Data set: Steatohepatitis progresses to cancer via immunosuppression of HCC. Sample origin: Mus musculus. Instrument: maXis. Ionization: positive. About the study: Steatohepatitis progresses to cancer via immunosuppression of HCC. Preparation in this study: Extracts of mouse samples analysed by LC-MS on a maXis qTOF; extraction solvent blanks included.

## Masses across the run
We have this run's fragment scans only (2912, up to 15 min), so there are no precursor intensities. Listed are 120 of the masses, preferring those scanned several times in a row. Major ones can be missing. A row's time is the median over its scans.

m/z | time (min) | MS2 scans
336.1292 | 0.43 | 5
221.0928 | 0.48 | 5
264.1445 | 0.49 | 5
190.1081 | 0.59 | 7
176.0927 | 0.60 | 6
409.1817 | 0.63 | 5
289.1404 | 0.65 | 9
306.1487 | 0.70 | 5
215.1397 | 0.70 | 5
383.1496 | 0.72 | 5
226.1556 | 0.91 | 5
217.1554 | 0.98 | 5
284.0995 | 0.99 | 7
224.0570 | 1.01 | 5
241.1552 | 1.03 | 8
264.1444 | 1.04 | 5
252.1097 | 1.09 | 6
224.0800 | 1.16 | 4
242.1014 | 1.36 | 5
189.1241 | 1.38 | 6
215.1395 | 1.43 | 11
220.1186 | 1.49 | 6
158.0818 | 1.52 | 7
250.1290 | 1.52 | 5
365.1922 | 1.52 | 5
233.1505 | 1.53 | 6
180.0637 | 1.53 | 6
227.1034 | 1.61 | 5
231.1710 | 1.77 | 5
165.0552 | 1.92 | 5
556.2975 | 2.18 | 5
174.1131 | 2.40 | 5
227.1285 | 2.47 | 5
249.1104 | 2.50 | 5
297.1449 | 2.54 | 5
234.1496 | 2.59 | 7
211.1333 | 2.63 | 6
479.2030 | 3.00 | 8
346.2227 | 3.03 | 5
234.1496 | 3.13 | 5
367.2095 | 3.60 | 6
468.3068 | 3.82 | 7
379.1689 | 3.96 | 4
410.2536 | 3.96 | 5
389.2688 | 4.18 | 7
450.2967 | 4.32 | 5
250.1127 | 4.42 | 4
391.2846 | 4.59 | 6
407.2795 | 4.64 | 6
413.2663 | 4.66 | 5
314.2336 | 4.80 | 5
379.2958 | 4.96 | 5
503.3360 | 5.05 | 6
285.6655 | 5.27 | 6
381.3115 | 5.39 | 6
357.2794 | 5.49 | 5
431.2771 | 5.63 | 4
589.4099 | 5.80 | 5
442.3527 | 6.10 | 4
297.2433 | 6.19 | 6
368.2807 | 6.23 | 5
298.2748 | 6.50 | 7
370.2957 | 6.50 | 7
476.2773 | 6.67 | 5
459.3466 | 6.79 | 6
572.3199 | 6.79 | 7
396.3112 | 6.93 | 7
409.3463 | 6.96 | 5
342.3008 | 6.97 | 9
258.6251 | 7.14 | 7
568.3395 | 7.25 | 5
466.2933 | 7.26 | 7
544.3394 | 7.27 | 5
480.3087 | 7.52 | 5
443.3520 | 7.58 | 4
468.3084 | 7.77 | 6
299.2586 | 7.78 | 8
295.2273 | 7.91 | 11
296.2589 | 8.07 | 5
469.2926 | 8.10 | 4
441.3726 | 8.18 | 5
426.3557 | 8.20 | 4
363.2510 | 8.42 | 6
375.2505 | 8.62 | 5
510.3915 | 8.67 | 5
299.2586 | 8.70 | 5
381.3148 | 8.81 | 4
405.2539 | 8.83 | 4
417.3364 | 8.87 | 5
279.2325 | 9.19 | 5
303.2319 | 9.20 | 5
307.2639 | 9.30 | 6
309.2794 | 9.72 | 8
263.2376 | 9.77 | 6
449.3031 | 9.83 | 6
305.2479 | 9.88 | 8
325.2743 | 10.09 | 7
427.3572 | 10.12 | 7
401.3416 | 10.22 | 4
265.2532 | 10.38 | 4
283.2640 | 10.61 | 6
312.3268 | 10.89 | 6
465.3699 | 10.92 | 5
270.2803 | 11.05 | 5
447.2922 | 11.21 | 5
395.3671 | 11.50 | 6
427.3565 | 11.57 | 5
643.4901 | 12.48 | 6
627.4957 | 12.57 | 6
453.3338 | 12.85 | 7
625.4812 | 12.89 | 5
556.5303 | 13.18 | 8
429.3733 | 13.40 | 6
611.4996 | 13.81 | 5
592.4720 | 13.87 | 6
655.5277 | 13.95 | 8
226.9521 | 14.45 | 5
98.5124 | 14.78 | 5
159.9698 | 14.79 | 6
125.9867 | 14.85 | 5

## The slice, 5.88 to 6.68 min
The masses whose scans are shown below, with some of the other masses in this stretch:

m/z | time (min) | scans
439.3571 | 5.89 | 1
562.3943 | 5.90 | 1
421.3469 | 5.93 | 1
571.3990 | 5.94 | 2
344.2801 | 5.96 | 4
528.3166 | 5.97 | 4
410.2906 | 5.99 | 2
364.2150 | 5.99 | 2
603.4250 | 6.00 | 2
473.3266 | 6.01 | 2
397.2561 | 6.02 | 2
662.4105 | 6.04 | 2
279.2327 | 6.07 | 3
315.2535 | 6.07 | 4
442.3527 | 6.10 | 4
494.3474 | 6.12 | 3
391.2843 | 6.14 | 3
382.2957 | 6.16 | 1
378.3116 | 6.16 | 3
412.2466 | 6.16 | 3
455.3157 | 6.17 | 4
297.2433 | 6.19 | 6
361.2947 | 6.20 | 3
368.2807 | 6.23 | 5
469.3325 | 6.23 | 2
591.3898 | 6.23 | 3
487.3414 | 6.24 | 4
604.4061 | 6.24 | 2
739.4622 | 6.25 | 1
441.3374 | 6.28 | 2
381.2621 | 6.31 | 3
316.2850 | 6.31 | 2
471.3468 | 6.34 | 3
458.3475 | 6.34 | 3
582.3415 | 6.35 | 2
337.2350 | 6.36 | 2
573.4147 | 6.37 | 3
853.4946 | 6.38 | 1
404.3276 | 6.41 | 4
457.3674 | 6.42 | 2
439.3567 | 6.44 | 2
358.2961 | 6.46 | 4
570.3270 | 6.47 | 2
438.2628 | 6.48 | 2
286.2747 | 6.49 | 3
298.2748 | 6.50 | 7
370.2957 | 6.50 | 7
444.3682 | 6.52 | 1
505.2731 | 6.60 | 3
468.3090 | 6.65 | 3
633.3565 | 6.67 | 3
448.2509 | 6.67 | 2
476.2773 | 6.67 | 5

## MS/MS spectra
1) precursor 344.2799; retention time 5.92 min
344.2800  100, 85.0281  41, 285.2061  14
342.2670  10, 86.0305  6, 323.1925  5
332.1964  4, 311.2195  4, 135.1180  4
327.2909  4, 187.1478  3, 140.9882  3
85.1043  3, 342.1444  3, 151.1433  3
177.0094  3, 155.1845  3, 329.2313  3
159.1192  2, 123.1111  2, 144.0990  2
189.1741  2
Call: Ion formula C19H38NO4+; adduct and structure open. Likely class: Fatty Acyls.
Assigned peaks: 85.0281 C4H5O2+; 135.1180 C10H15+; 187.1478 C14H19+; 285.2061 C16H29O4+; 344.2800 precursor

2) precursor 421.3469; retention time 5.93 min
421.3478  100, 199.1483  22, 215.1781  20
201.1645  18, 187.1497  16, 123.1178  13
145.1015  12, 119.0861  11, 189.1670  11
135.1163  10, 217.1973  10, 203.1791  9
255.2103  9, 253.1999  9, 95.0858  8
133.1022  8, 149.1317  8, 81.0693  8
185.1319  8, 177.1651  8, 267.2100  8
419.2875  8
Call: Ion formula C30H45O+; adduct and structure open.
Assigned peaks: 81.0693 C6H9+; 95.0858 C7H11+; 119.0861 C9H11+; 123.1178 C9H15+; 133.1022 C10H13+; 135.1163 C10H15+; 145.1015 C11H13+; 149.1317 C11H17+; 177.1651 C13H21+; 185.1319 C14H17+; 187.1497 C14H19+; 199.1483 C15H19+; 201.1645 C15H21+; 203.1791 C15H23+; 215.1781 C16H23+; 255.2103 C19H27+; 267.2100 C20H27+; 421.3478 precursor

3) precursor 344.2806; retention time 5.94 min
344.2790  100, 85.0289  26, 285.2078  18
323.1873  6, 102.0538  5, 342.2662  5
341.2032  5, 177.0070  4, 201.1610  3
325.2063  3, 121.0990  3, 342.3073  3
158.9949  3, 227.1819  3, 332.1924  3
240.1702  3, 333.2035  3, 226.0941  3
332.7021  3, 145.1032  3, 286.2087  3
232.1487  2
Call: Tentative composition C19H38NO4+.

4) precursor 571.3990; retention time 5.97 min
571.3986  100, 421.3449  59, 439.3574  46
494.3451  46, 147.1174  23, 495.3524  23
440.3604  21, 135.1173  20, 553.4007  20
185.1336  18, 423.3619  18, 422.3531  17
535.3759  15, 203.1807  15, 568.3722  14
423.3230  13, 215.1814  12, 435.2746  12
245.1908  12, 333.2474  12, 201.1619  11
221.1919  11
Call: Ion formula C35H55O6+; adduct and structure open.
Assigned peaks: 135.1173 C10H15+; 147.1174 C11H15+; 185.1336 C14H17+; 203.1807 C15H23+; 221.1919 C15H25O+; 245.1908 C17H25O+; 421.3449 C30H45O+; 422.3531 C30H46O+•; 423.3230 C29H43O2+; 423.3619 C30H47O+; 435.2746 C25H39O6+; 439.3574 C30H47O2+; 535.3759 C35H51O4+; 571.3986 precursor
Chance of each structure for C35H54O6 [M+H]+: C=C(C)C1CCC2(C(=O)O)CCC3(C)C(CCC4C5(C)CCC(OC(=O)CC(C)C(=O)O)C(C)(C)C5CCC43C)C12 (14%); C=C(C)C1CCC2(C(=O)O)CCC3(C)C(CCC4C5(C)CCC(OC(=O)C(C)CC(=O)O)C(C)(C)C5CCC43C)C12 (7%); C=C(C)C1CCC2(C(=O)O)CCC3(C)C(CCC4C5(C)CCC(OC(=O)CCCC(=O)O)C(C)(C)C5CCC43C)C12 (6%); none of these (73%)

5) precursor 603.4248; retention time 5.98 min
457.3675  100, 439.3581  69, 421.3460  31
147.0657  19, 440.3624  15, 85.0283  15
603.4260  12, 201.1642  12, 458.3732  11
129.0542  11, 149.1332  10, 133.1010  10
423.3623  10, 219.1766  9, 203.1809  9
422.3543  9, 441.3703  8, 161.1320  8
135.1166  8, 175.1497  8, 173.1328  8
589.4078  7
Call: Likely formula C36H58O7 ([M+H]+, ion C36H59O7+). Likely class: Prenol lipids.
Assigned peaks: 85.0283 C4H5O2+; 129.0542 C6H9O3+; 133.1010 C10H13+; 135.1166 C10H15+; 147.0657 C6H11O4+; 149.1332 C11H17+; 161.1320 C12H17+; 173.1328 C13H17+; 175.1497 C13H19+; 201.1642 C15H21+; 203.1809 C15H23+; 421.3460 C30H45O+; 423.3623 C30H47O+; 439.3581 C30H47O2+; 441.3703 C30H49O2+; 457.3675 C30H49O3+; 589.4078 C35H57O7+; 603.4260 precursor

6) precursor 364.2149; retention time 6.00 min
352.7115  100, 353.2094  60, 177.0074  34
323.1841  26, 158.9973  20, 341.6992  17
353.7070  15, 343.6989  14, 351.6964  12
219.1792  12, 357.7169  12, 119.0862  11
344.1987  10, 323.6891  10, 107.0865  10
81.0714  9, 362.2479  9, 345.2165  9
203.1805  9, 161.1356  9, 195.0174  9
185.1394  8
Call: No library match. Formula: undetermined. Small ions: 119.0862 C9H11+, 107.0865 C8H11+.

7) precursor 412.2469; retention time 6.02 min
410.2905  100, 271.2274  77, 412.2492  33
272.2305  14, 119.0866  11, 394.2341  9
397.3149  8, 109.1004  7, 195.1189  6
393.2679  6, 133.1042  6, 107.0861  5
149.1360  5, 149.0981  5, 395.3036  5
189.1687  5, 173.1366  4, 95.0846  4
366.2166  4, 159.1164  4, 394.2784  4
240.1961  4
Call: lysophosphatidylethanolamine; LPE 13:0; C18H38NO7P; [M+H]+.
Assigned peaks: 95.0846 C7H11+; 107.0861 C8H11+; 109.1004 C8H13+; 119.0866 C9H11+; 159.1164 C12H15+; 271.2274 C16H31O3+; 394.2341 C18H37NO6P+; 412.2492 precursor

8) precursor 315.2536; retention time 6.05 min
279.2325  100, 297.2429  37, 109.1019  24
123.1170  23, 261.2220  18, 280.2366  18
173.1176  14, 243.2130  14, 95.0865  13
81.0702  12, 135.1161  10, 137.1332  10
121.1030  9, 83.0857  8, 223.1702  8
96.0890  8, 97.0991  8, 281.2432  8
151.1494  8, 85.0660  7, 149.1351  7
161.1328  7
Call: Ion formula C18H35O4+; adduct and structure open.
Assigned peaks: 81.0702 C6H9+; 83.0857 C6H11+; 85.0660 C5H9O+; 95.0865 C7H11+; 109.1019 C8H13+; 123.1170 C9H15+; 135.1161 C10H15+; 137.1332 C10H17+; 151.1494 C11H19+; 161.1328 C12H17+; 173.1176 C9H17O3+; 261.2220 C18H29O+; 279.2325 C18H31O2+; 297.2429 C18H33O3+

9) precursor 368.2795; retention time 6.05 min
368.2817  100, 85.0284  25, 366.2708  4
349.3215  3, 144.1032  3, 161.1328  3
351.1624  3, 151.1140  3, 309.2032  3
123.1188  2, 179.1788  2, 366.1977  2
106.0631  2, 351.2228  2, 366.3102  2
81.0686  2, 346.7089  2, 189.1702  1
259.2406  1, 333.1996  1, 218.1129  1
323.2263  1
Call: Fragments are those of a acylcarnitine. Mass fits CAR 14:2, C21H37NO4, as [M+H]+.
Assigned peaks: 85.0284 C4H5O2+; 144.1032 C7H14NO2+; 161.1328 C12H17+; 179.1788 C13H23+; 259.2406 C19H31+; 368.2817 precursor

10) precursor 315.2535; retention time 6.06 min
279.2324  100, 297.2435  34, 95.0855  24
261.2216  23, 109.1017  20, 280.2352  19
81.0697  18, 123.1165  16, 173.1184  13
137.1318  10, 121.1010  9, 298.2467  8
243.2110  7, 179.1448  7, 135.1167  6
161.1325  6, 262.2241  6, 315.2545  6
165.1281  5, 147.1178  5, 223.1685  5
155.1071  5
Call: Ion formula C18H35O4+; adduct and structure open.
Assigned peaks: 81.0697 C6H9+; 95.0855 C7H11+; 109.1017 C8H13+; 121.1010 C9H13+; 123.1165 C9H15+; 135.1167 C10H15+; 137.1318 C10H17+; 147.1178 C11H15+; 155.1071 C9H15O2+; 161.1325 C12H17+; 165.1281 C11H17O+; 173.1184 C9H17O3+; 243.2110 C18H27+; 261.2216 C18H29O+; 279.2324 C18H31O2+; 297.2435 C18H33O3+; 315.2545 precursor

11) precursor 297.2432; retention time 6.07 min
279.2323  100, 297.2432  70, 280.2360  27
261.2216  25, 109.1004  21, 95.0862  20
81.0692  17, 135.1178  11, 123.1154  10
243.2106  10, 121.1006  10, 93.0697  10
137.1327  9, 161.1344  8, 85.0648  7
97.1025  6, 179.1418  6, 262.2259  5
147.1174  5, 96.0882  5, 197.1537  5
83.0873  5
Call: Ion formula C18H33O3+; adduct and structure open.
Assigned peaks: 81.0692 C6H9+; 85.0648 C5H9O+; 93.0697 C7H9+; 95.0862 C7H11+; 97.1025 C7H13+; 109.1004 C8H13+; 121.1006 C9H13+; 135.1178 C10H15+; 137.1327 C10H17+; 147.1174 C11H15+; 197.1537 C12H21O2+; 243.2106 C18H27+; 261.2216 C18H29O+; 279.2323 C18H31O2+; 297.2432 precursor

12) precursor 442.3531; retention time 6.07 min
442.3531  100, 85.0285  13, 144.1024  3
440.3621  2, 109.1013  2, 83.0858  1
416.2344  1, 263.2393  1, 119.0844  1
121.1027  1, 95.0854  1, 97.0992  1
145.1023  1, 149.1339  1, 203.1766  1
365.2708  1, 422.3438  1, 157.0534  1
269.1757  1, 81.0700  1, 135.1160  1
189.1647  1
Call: acylcarnitine; CAR 18:1;O; C25H47NO5; [M+H]+. The places of the oxygens and of any double bond are not determined.
Assigned peaks: 81.0700 C6H9+; 83.0858 C6H11+; 85.0285 C4H5O2+; 95.0854 C7H11+; 109.1013 C8H13+; 135.1160 C10H15+; 144.1024 C7H14NO2+; 145.1023 C11H13+; 189.1647 C14H21+; 263.2393 C18H31O+; 269.1757 C15H25O4+; 365.2708 C22H37O4+; 442.3531 precursor

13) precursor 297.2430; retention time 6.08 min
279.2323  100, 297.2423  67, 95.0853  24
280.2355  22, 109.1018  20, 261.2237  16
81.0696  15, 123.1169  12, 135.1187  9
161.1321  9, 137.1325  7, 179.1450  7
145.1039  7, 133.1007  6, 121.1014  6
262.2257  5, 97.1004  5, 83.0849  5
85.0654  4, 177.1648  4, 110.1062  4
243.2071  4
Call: Ion formula C18H33O3+; adduct and structure open.
Assigned peaks: 81.0696 C6H9+; 83.0849 C6H11+; 85.0654 C5H9O+; 95.0853 C7H11+; 97.1004 C7H13+; 109.1018 C8H13+; 121.1014 C9H13+; 123.1169 C9H15+; 133.1007 C10H13+; 137.1325 C10H17+; 161.1321 C12H17+; 177.1648 C13H21+; 279.2323 C18H31O2+; 297.2423 precursor

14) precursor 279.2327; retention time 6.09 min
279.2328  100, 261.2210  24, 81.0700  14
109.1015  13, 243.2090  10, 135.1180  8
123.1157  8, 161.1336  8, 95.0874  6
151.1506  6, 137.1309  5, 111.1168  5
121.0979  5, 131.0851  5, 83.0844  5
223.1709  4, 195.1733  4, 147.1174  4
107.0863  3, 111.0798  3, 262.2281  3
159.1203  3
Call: Ion formula C18H31O2+; adduct and structure open.
Assigned peaks: 81.0700 C6H9+; 83.0844 C6H11+; 107.0863 C8H11+; 109.1015 C8H13+; 111.0798 C7H11O+; 111.1168 C8H15+; 123.1157 C9H15+; 131.0851 C10H11+; 135.1180 C10H15+; 147.1174 C11H15+; 161.1336 C12H17+; 195.1733 C13H23O+; 223.1709 C14H23O2+; 261.2210 C18H29O+; 262.2281 C18H30O+•; 279.2328 precursor

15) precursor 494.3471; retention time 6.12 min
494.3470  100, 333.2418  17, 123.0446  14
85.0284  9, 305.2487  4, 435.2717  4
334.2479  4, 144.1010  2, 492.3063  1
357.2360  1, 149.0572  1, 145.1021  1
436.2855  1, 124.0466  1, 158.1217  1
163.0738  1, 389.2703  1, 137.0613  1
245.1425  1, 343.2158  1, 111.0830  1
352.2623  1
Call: acylcarnitine; CAR 21:4;O2; C28H47NO6; [M+H]+. The places of the oxygens and of any double bond are not determined.
Assigned peaks: 85.0284 C4H5O2+; 123.0446 C7H7O2+; 144.1010 C7H14NO2+; 305.2487 C20H33O2+; 333.2418 C21H33O3+; 389.2703 C24H37O4+; 435.2717 C25H39O6+; 494.3470 precursor

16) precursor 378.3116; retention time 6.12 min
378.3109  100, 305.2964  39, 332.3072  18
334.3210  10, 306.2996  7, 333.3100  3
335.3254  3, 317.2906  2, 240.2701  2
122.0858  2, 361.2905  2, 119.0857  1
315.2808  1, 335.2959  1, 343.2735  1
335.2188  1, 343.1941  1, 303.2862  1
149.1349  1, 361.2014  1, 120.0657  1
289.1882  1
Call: Likely formula C22H39N3O2 ([M+H]+, ion C22H40N3O2+). Likely class: Carboxylic acids and derivatives.
Assigned peaks: 240.2701 C16H34N+; 305.2964 C20H37N2+; 332.3072 C21H38N3+; 334.3210 C21H40N3+; 378.3109 precursor
Chance of each structure for C22H39N3O2 [M+H]+: CCCCCCCCCCCCCCCC1NC(C(=O)O)Cc2[nH]cnc21 (in silico) (19%); none of these (81%)

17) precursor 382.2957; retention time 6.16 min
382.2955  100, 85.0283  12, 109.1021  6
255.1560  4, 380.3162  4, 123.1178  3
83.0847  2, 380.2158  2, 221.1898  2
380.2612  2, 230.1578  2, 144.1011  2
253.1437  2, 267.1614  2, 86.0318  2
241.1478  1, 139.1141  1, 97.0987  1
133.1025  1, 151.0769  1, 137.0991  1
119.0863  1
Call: Ion formula C22H40NO4+; adduct and structure open.
Assigned peaks: 83.0847 C6H11+; 85.0283 C4H5O2+; 109.1021 C8H13+; 119.0863 C9H11+; 123.1178 C9H15+; 133.1025 C10H13+; 144.1011 C7H14NO2+; 221.1898 C15H25O+; 253.1437 C14H21O4+; 267.1614 C15H23O4+; 382.2955 precursor

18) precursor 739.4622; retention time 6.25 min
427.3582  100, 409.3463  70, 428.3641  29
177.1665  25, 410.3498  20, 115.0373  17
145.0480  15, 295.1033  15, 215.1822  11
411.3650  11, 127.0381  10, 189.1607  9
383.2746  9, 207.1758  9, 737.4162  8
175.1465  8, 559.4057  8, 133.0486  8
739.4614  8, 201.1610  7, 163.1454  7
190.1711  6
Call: Ion formula C40H67O12+; adduct and structure open.
Assigned peaks: 127.0381 C6H7O3+; 133.0486 C5H9O4+; 207.1758 C14H23O+; 295.1033 C11H19O9+; 383.2746 C29H35+; 409.3463 C29H45O+; 411.3650 C29H47O+; 427.3582 C29H47O2+; 739.4614 precursor

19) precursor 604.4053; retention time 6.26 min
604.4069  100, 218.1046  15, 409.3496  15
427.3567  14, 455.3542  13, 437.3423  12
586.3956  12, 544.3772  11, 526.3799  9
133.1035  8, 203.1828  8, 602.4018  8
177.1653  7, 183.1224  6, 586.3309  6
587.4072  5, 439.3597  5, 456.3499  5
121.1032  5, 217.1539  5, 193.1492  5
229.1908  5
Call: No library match. Formula: undetermined. Losses from the precursor: H2O to 586.3956.

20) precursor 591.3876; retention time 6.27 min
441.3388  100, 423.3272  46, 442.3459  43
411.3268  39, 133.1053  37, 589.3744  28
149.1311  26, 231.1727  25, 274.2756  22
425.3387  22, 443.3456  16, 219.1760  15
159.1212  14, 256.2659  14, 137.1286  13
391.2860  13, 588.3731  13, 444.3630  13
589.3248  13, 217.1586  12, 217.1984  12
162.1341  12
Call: Ion formula C34H55O8+; adduct and structure open.

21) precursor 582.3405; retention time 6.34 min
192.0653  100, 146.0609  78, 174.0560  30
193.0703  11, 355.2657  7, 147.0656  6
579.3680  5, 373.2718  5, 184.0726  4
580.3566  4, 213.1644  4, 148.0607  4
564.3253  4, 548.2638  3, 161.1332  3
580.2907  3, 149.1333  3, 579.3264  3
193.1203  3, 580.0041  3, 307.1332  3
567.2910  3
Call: Likely formula C34H47NO7 ([M+H]+, ion C34H48NO7+). Likely class: Steroids and steroid derivatives.
Assigned peaks: 146.0609 C9H8NO+; 174.0560 C10H8NO2+; 192.0653 C10H10NO3+; 355.2657 C24H35O2+; 373.2718 C24H37O3+
Chance of each structure for C34H47NO7 [M+H]+: CC(CCC(=O)O)C1CCC2C3C(O)CC4CC(OC(=O)CC5C(=O)Nc6ccccc65)CCC4(C)C3CC(O)C12C (in silico) (17%); none of these (83%)

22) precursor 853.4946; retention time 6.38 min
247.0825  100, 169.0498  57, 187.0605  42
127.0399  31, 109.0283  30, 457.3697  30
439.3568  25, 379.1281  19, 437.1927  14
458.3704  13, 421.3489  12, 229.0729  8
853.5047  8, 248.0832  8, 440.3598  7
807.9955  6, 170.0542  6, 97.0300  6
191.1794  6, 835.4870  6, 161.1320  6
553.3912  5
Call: Likely formula C45H72O15 ([M+H]+, ion C45H73O15+).
Assigned peaks: 109.0283 C6H5O2+; 127.0399 C6H7O3+; 161.1320 C12H17+; 169.0498 C8H9O4+; 187.0605 C8H11O5+; 191.1794 C14H23+; 247.0825 C10H15O7+; 421.3489 C30H45O+; 437.1927 C33H25O+; 439.3568 C30H47O2+; 457.3697 C30H49O3+; 835.4870 C45H71O14+; 853.5047 precursor

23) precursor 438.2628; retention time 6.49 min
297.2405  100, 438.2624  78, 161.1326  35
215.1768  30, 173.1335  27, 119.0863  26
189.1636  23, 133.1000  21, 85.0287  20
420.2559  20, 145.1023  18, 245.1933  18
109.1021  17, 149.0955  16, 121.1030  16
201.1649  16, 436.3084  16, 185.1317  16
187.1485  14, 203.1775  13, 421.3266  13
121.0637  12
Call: Tentative composition C27H36NO4+.
Assigned peaks: 85.0287 C4H5O2+; 109.1021 C8H13+; 119.0863 C9H11+; 121.0637 C8H9O+; 145.1023 C11H13+; 149.0955 C10H13O+; 161.1326 C12H17+; 173.1335 C13H17+; 185.1317 C14H17+; 187.1485 C14H19+; 189.1636 C14H21+; 201.1649 C15H21+; 420.2559 C27H34NO3+; 438.2624 precursor

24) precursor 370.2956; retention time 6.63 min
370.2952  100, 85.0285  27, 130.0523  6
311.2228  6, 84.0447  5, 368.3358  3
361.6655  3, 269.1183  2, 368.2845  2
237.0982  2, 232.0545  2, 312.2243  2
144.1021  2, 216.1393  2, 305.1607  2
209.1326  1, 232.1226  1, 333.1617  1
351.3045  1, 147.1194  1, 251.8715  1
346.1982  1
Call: Lipid: CAR 14:1 (C21H39NO4, [M+H]+).
Assigned peaks: 84.0447 C4H6NO+; 85.0285 C4H5O2+; 144.1021 C7H14NO2+; 311.2228 C18H31O4+; 370.2952 precursor

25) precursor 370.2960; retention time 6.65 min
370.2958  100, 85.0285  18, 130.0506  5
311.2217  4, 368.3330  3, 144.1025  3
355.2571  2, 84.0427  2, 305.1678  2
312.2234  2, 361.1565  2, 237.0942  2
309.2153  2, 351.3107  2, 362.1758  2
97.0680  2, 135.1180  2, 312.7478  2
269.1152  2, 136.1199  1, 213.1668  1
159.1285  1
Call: Lipid: CAR 14:1 (C21H39NO4, [M+H]+). Double-bond position and branching are not determined.
Assigned peaks: 85.0285 C4H5O2+; 130.0506 C5H8NO3+; 135.1180 C10H15+; 144.1025 C7H14NO2+; 311.2217 C18H31O4+; 370.2958 precursor

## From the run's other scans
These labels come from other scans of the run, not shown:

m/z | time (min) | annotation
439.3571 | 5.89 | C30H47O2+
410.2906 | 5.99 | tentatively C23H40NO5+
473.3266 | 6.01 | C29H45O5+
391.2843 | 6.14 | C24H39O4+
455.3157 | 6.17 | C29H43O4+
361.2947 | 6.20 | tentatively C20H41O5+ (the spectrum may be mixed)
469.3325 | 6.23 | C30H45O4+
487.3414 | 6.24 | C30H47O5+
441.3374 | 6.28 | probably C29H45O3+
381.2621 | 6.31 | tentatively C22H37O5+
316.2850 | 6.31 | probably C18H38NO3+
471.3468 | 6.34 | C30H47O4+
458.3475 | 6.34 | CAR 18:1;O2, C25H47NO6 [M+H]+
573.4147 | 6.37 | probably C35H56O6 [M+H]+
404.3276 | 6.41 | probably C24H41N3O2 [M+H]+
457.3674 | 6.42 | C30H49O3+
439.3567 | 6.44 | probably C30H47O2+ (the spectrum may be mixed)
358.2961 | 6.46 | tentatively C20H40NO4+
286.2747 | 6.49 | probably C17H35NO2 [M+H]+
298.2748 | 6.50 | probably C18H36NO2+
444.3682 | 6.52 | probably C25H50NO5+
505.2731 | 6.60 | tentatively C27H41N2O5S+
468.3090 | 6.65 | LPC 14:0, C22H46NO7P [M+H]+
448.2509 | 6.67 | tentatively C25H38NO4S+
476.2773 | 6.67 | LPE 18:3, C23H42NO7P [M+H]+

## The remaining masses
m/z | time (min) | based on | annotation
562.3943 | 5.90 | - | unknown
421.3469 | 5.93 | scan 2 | C30H45O+
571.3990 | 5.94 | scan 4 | C35H55O6+
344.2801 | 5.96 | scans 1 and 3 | C19H38NO4+
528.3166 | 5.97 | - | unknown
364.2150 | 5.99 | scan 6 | unknown
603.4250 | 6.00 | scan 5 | probably C36H58O7 [M+H]+
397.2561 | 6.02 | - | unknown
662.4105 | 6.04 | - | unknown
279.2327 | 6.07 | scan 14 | C18H31O2+
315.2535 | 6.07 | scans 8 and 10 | C18H35O4+
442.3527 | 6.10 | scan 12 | CAR 18:1;O, C25H47NO5 [M+H]+
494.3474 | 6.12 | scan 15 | CAR 21:4;O2, C28H47NO6 [M+H]+
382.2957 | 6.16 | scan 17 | C22H40NO4+
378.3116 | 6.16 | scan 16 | probably C22H39N3O2 [M+H]+
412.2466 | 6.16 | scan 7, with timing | LPE 13:0, C18H38NO7P [M+H]+, though it may just be [M+2Na-H]+ of the molecule that gives 368.2807 (CAR 14:2)
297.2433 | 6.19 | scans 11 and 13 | C18H33O3+
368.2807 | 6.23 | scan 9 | CAR 14:2, C21H37NO4 [M+H]+
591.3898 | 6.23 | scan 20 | probably C34H55O8+
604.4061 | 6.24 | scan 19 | unknown
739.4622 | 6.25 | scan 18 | C40H67O12+
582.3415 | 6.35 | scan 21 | probably C34H47NO7 [M+H]+
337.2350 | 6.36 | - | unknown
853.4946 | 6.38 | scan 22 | probably C45H72O15 [M+H]+
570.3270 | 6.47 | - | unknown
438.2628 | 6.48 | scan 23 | tentatively C27H36NO4+
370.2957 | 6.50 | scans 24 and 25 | CAR 14:1, C21H39NO4 [M+H]+
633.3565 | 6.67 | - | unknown